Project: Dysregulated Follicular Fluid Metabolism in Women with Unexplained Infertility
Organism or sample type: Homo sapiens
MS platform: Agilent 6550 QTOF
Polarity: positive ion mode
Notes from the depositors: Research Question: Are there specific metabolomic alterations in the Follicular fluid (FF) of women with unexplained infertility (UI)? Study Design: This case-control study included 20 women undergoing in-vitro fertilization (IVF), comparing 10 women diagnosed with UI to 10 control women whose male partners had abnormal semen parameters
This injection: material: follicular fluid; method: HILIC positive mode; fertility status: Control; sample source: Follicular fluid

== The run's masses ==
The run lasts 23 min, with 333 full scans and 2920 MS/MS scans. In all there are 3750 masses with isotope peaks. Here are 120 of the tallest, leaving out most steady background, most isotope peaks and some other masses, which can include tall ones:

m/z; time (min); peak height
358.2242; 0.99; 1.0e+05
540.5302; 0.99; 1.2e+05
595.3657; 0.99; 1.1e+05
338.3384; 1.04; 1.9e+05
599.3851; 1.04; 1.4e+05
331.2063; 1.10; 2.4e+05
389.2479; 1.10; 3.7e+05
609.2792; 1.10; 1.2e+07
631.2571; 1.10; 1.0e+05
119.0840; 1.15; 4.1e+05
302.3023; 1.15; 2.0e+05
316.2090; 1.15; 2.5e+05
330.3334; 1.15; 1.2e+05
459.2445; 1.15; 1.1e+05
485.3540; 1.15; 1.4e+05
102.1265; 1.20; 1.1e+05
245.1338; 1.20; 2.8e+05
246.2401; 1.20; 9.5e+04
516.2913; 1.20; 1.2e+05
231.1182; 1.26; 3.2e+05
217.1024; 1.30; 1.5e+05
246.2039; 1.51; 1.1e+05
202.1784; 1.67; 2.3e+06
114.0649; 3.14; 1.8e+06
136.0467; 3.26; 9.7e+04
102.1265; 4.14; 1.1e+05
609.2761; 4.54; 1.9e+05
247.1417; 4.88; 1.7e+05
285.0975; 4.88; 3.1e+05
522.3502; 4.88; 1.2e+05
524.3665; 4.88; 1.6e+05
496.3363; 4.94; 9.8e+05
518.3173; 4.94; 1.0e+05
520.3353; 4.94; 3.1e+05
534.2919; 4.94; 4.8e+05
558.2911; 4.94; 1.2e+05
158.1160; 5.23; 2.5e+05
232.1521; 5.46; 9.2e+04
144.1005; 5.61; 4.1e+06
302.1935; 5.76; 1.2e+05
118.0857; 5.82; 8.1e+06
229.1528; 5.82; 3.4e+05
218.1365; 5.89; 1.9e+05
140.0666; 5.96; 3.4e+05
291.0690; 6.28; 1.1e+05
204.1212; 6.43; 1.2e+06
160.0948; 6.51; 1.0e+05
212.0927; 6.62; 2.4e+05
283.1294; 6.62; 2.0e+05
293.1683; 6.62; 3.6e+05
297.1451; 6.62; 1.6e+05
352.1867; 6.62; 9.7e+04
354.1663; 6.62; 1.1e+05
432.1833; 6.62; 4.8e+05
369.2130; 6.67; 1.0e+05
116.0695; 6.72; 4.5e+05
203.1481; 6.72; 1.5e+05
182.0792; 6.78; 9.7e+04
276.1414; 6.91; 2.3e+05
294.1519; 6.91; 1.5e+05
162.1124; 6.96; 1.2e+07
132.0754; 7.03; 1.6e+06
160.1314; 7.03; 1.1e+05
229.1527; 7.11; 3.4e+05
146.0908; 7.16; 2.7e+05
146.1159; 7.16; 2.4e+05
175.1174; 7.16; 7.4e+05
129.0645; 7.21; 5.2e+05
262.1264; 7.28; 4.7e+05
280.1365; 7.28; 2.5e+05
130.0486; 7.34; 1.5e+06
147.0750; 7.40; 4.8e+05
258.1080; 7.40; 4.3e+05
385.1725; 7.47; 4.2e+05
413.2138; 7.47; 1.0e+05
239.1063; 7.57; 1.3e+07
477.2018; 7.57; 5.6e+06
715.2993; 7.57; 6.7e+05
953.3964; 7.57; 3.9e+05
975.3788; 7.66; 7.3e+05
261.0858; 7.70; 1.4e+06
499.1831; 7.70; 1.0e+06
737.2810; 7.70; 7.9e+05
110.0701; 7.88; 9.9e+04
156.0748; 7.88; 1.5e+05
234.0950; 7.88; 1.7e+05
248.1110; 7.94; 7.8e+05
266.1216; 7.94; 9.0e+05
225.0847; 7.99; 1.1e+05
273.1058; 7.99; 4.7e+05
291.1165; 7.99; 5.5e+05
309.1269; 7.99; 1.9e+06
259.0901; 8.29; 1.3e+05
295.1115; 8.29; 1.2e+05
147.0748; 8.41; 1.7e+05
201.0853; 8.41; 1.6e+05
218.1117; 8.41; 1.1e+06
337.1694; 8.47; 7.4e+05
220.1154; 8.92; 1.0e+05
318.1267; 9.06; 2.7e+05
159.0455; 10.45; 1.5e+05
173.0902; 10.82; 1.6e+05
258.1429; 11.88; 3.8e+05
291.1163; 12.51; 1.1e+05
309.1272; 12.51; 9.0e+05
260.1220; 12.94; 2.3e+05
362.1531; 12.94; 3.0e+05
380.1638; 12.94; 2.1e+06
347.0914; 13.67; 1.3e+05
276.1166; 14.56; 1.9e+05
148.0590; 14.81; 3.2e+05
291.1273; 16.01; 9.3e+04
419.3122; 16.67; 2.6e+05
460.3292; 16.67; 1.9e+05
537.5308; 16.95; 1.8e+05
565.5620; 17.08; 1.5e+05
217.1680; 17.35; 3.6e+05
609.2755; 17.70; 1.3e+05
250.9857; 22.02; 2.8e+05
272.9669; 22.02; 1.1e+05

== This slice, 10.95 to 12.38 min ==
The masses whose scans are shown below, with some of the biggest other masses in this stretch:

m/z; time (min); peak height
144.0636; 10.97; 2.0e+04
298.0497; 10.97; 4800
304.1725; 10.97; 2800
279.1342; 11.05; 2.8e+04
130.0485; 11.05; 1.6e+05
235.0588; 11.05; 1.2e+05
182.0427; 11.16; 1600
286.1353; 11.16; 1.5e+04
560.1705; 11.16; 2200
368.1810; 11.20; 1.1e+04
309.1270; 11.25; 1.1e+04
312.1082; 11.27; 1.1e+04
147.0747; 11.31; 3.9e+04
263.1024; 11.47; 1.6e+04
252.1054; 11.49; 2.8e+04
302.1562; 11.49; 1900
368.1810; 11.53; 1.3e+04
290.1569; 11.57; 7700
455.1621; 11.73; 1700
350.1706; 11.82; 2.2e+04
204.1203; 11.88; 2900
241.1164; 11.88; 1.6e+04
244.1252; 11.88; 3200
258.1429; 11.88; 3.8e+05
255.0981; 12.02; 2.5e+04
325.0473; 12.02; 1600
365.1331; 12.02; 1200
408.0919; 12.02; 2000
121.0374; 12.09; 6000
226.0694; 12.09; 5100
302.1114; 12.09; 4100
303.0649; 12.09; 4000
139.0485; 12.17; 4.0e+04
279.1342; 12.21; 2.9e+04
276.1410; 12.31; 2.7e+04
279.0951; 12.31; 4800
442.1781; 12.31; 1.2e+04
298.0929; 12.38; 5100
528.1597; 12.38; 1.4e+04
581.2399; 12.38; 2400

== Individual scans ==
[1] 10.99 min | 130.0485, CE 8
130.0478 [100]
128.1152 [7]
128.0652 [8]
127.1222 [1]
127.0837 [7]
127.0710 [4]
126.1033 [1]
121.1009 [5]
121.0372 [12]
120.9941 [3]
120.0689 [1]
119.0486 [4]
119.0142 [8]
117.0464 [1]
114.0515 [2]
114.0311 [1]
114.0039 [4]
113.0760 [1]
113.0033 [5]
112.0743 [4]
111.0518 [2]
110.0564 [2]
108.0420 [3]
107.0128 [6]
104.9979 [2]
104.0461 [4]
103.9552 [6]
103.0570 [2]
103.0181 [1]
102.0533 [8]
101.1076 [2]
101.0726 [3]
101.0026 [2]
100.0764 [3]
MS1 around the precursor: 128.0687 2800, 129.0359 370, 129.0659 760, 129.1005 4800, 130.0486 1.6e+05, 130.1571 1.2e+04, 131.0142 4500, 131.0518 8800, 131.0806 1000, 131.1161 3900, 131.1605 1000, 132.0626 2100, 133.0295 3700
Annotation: Best ion formula, uncertain: C5H8NO3+. This scan alone may not settle the call.

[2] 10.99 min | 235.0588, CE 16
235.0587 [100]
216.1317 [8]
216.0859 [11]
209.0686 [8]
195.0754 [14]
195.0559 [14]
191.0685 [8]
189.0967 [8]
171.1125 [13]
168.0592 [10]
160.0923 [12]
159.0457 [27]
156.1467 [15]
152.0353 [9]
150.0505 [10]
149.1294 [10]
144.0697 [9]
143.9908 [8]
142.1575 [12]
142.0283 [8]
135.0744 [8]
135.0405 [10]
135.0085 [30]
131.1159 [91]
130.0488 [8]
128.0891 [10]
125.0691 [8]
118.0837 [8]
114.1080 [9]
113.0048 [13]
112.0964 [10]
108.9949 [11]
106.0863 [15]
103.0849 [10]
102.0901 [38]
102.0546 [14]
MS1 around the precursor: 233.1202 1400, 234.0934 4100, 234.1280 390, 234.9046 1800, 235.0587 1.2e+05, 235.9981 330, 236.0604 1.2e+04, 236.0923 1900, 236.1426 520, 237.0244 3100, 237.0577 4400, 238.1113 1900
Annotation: Small ions: 130.0488 C5H8NO3+, 106.0863 C4H12NO2+, 103.0849 C4H11N2O+, 102.0546 C4H8NO2+.

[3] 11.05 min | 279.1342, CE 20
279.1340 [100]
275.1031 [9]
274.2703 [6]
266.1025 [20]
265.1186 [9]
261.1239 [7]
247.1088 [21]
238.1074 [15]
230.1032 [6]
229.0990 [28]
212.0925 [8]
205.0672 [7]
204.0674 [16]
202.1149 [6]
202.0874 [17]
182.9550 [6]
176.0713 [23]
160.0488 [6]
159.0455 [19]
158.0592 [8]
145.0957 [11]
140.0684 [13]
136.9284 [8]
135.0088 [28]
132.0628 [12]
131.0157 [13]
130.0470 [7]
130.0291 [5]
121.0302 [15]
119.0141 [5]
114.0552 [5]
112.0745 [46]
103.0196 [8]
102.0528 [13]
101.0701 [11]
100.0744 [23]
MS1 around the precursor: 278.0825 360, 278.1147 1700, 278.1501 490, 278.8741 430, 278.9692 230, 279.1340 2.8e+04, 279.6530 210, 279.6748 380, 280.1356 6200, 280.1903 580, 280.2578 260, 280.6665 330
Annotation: Neutral losses: H2O to 261.1239, CH4O to 247.1088. Small ions: 145.0957 C6H13N2O2+, 101.0701 C4H9N2O+.

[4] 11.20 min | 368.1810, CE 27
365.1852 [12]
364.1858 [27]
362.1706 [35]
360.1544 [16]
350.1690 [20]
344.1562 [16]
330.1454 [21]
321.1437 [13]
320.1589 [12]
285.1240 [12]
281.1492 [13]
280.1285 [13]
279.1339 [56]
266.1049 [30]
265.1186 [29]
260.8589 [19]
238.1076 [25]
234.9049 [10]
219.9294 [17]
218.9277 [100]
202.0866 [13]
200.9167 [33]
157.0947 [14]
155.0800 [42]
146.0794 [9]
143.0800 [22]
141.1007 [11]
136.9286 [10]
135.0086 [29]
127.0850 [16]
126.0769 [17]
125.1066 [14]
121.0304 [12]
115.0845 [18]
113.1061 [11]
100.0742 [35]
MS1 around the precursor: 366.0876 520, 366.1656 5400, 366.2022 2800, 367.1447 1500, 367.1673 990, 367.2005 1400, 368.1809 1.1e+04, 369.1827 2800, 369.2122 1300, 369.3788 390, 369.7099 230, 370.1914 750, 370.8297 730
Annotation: Neutral losses: H2O to 350.1690. Small ions: 146.0794 C6H12NO3+, 143.0800 C6H11N2O2+, 125.1066 C7H13N2+, 113.1061 C6H13N2+.

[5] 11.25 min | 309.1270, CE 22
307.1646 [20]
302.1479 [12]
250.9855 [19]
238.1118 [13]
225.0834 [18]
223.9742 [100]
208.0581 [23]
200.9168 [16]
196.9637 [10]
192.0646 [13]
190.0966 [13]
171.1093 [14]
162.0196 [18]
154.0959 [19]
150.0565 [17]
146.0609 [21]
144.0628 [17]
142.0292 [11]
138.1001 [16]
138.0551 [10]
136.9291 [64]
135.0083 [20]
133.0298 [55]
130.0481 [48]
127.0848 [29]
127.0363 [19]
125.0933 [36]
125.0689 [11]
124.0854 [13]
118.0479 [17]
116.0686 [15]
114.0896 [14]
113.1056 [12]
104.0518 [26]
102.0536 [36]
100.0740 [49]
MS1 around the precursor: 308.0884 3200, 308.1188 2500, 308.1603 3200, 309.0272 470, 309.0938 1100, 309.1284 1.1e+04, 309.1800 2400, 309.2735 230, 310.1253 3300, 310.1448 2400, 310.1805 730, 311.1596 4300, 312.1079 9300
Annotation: Best ion formula, uncertain: C11H21N2O8+. This spectrum alone may not be enough to confirm it.

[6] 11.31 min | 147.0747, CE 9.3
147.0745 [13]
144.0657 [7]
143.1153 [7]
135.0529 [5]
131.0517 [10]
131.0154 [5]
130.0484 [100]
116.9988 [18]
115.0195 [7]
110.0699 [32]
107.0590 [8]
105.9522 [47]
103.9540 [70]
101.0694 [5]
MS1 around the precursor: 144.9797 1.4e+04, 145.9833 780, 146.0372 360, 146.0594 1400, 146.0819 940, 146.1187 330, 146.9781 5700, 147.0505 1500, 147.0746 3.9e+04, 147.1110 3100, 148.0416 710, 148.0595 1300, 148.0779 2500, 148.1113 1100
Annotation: Best ion formula, uncertain: C5H11N2O3+. This ion alone may not settle the call.

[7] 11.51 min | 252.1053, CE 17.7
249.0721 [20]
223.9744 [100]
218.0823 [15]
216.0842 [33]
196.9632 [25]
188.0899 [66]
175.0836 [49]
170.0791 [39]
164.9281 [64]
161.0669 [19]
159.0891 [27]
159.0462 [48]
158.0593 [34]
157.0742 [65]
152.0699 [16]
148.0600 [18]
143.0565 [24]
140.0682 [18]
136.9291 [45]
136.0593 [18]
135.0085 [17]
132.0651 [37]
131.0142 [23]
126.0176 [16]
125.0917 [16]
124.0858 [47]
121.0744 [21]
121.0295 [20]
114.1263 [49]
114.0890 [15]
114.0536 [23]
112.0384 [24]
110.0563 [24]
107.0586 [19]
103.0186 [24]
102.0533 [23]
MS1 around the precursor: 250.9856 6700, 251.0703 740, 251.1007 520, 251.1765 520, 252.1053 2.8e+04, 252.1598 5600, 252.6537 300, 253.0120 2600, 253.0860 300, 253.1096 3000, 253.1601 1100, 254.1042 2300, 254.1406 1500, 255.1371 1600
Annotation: Neutral losses: 2 H2O to 216.0842, CH2O2 + H2O to 188.0899. Small ions: 152.0699 C8H10NO2+, 114.1263 C7H16N+, 114.0536 C5H8NO2+, 112.0384 C5H6NO2+, 102.0533 C4H8NO2+.

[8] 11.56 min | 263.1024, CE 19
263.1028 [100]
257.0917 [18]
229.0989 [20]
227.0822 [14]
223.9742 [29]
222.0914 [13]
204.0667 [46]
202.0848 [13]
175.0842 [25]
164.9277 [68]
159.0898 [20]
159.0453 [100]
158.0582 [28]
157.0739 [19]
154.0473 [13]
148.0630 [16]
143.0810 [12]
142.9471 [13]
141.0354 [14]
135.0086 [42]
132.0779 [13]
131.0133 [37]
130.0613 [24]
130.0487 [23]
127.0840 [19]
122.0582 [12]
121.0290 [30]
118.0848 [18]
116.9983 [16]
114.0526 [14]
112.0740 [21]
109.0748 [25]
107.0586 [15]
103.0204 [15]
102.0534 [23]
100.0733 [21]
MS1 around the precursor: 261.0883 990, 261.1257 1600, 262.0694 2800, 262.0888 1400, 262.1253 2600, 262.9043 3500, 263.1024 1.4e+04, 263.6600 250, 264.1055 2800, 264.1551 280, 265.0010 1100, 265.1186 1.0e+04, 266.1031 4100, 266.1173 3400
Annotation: Neutral losses: 2 H2O to 227.0822. Small ions: 159.0898 C10H11N2+, 157.0739 C10H9N2+, 130.0487 C5H8NO3+, 109.0748 C6H9N2+, 107.0586 C6H7N2+, 102.0534 C4H8NO2+. Possible markers: 159.0898 (tryptophan immonium).

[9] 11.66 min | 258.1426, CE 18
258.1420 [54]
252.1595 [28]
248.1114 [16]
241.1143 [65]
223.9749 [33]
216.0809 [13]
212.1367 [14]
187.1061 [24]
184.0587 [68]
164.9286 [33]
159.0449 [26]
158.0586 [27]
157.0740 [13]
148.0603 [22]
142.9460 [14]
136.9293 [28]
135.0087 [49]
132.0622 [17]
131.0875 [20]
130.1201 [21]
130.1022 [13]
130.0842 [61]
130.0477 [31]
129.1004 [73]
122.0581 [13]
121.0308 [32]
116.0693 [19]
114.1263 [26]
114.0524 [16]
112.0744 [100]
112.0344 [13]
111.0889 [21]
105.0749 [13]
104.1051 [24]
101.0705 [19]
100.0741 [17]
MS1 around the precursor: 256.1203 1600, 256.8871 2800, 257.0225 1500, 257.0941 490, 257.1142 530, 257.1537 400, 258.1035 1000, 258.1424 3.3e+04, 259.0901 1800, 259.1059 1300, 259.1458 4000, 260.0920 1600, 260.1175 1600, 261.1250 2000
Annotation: Best ion formula, uncertain: C11H20N3O4+. This scan alone may not settle the call.

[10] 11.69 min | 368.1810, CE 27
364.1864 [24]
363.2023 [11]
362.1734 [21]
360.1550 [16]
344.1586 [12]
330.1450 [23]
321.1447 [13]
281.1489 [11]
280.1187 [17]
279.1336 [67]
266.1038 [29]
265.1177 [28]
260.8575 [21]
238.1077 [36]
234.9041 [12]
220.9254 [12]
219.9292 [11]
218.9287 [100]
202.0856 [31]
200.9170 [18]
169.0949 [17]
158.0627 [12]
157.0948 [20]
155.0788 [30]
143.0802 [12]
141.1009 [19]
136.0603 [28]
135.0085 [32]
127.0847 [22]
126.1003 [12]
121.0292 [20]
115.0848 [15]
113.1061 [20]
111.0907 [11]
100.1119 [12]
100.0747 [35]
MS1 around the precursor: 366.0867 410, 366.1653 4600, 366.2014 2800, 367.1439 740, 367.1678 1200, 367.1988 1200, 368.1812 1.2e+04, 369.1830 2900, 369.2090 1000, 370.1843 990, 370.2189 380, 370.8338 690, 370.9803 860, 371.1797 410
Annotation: Small ions: 143.0802 C6H11N2O2+, 115.0848 C5H11N2O+, 113.1061 C6H13N2+, 111.0907 C6H11N2+, 100.1119 C6H14N+.

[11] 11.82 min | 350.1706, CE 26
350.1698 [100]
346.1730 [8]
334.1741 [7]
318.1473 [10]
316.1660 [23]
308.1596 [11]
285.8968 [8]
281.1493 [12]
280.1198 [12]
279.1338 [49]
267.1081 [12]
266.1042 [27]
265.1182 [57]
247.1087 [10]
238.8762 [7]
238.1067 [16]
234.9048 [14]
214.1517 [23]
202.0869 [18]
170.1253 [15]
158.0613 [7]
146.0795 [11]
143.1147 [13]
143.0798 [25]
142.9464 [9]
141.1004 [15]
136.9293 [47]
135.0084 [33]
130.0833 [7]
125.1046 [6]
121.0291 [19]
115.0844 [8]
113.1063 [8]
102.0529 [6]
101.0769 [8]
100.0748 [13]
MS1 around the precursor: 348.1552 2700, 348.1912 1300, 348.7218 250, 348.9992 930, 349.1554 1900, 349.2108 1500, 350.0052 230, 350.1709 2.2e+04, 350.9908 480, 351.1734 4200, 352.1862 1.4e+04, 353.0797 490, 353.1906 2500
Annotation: Neutral losses: C2H2O to 308.1596. Small ions: 146.0795 C6H12NO3+, 143.0798 C6H11N2O2+, 113.1063 C6H13N2+.

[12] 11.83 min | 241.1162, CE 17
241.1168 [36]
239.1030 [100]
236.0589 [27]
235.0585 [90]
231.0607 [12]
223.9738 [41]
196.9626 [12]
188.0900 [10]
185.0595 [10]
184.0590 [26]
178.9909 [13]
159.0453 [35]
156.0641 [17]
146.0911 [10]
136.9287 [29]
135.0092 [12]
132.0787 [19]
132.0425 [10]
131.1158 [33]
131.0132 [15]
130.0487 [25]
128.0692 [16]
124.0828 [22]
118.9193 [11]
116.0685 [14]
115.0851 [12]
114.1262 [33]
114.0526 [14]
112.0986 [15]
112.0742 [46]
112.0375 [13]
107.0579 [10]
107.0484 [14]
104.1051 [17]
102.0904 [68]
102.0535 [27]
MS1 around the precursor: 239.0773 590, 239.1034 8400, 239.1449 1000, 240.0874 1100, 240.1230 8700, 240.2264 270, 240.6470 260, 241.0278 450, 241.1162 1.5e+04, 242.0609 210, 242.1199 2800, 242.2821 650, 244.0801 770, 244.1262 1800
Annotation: Best ion formula, uncertain: C11H17N2O4+. This ion alone may not settle the call.

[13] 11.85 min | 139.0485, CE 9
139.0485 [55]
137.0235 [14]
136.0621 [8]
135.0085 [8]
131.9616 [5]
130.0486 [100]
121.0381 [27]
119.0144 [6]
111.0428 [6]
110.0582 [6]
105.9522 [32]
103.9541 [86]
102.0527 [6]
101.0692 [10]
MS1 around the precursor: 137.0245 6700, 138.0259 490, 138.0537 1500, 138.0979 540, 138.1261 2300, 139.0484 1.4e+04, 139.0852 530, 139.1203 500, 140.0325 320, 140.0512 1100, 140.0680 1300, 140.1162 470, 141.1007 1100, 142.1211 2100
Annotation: Neutral losses: H2O to 121.0381.

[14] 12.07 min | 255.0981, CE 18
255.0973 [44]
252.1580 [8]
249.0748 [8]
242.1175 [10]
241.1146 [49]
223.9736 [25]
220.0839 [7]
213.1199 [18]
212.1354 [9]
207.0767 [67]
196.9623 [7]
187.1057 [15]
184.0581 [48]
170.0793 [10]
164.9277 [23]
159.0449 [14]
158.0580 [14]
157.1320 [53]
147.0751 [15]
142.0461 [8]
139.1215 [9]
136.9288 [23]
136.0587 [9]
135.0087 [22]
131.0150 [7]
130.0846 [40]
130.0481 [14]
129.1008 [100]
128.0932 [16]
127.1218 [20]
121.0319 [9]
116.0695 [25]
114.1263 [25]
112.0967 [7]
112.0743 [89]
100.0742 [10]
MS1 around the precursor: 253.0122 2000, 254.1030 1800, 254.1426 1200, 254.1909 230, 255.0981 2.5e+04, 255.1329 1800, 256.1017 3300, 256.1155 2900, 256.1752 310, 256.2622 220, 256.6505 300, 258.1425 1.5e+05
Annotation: Small ions: 147.0751 C5H11N2O3+, 139.1215 C8H15N2+, 127.1218 C7H15N2+, 116.0695 C5H10NO2+, 114.1263 C7H16N+.

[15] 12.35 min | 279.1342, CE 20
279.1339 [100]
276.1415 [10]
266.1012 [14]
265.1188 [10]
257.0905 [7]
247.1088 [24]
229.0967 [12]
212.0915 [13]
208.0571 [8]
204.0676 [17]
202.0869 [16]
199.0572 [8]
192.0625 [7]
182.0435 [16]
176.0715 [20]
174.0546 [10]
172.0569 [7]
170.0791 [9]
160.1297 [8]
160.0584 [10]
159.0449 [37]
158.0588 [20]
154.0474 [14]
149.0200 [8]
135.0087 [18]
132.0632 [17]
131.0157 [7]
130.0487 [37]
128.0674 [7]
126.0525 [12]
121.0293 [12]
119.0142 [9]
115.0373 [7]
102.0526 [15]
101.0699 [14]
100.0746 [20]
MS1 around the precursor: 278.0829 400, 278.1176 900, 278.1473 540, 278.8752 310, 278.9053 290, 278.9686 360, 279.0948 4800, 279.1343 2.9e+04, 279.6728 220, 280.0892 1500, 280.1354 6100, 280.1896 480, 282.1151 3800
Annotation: Neutral losses: CH4O to 247.1088. Small ions: 130.0487 C5H8NO3+, 115.0373 C5H7O3+, 101.0699 C4H9N2O+.

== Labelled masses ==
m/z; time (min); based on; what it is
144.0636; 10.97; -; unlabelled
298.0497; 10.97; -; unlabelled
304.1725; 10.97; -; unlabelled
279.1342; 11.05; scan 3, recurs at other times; unlabelled (perhaps background, or a peak's tail)
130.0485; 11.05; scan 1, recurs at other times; tentatively C5H8NO3+ (perhaps background, or a peak's tail)
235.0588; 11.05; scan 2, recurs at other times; unlabelled (perhaps background, or a peak's tail)
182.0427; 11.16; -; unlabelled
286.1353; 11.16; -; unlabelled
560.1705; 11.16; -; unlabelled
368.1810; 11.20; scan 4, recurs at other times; unlabelled (perhaps background, or a peak's tail)
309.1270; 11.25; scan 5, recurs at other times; tentatively C11H21N2O8+ (perhaps background, or a peak's tail)
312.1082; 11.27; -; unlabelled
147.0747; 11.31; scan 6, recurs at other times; tentatively C5H11N2O3+ (perhaps background, or a peak's tail)
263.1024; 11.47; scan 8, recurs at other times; unlabelled (perhaps background, or a peak's tail)
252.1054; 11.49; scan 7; unlabelled
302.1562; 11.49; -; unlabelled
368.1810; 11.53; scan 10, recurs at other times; unlabelled (perhaps background, or a peak's tail)
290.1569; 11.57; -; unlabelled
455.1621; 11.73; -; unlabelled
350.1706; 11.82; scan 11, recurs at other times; unlabelled (perhaps background, or a peak's tail)
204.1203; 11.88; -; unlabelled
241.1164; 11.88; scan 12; tentatively C11H17N2O4+
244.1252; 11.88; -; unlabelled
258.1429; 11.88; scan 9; tentatively C11H20N3O4+
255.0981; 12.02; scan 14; unlabelled
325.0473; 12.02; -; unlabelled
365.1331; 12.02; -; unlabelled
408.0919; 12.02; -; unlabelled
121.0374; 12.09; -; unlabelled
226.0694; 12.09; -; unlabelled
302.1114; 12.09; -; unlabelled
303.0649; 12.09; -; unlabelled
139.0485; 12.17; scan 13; unlabelled
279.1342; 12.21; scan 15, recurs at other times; unlabelled (perhaps background, or a peak's tail)
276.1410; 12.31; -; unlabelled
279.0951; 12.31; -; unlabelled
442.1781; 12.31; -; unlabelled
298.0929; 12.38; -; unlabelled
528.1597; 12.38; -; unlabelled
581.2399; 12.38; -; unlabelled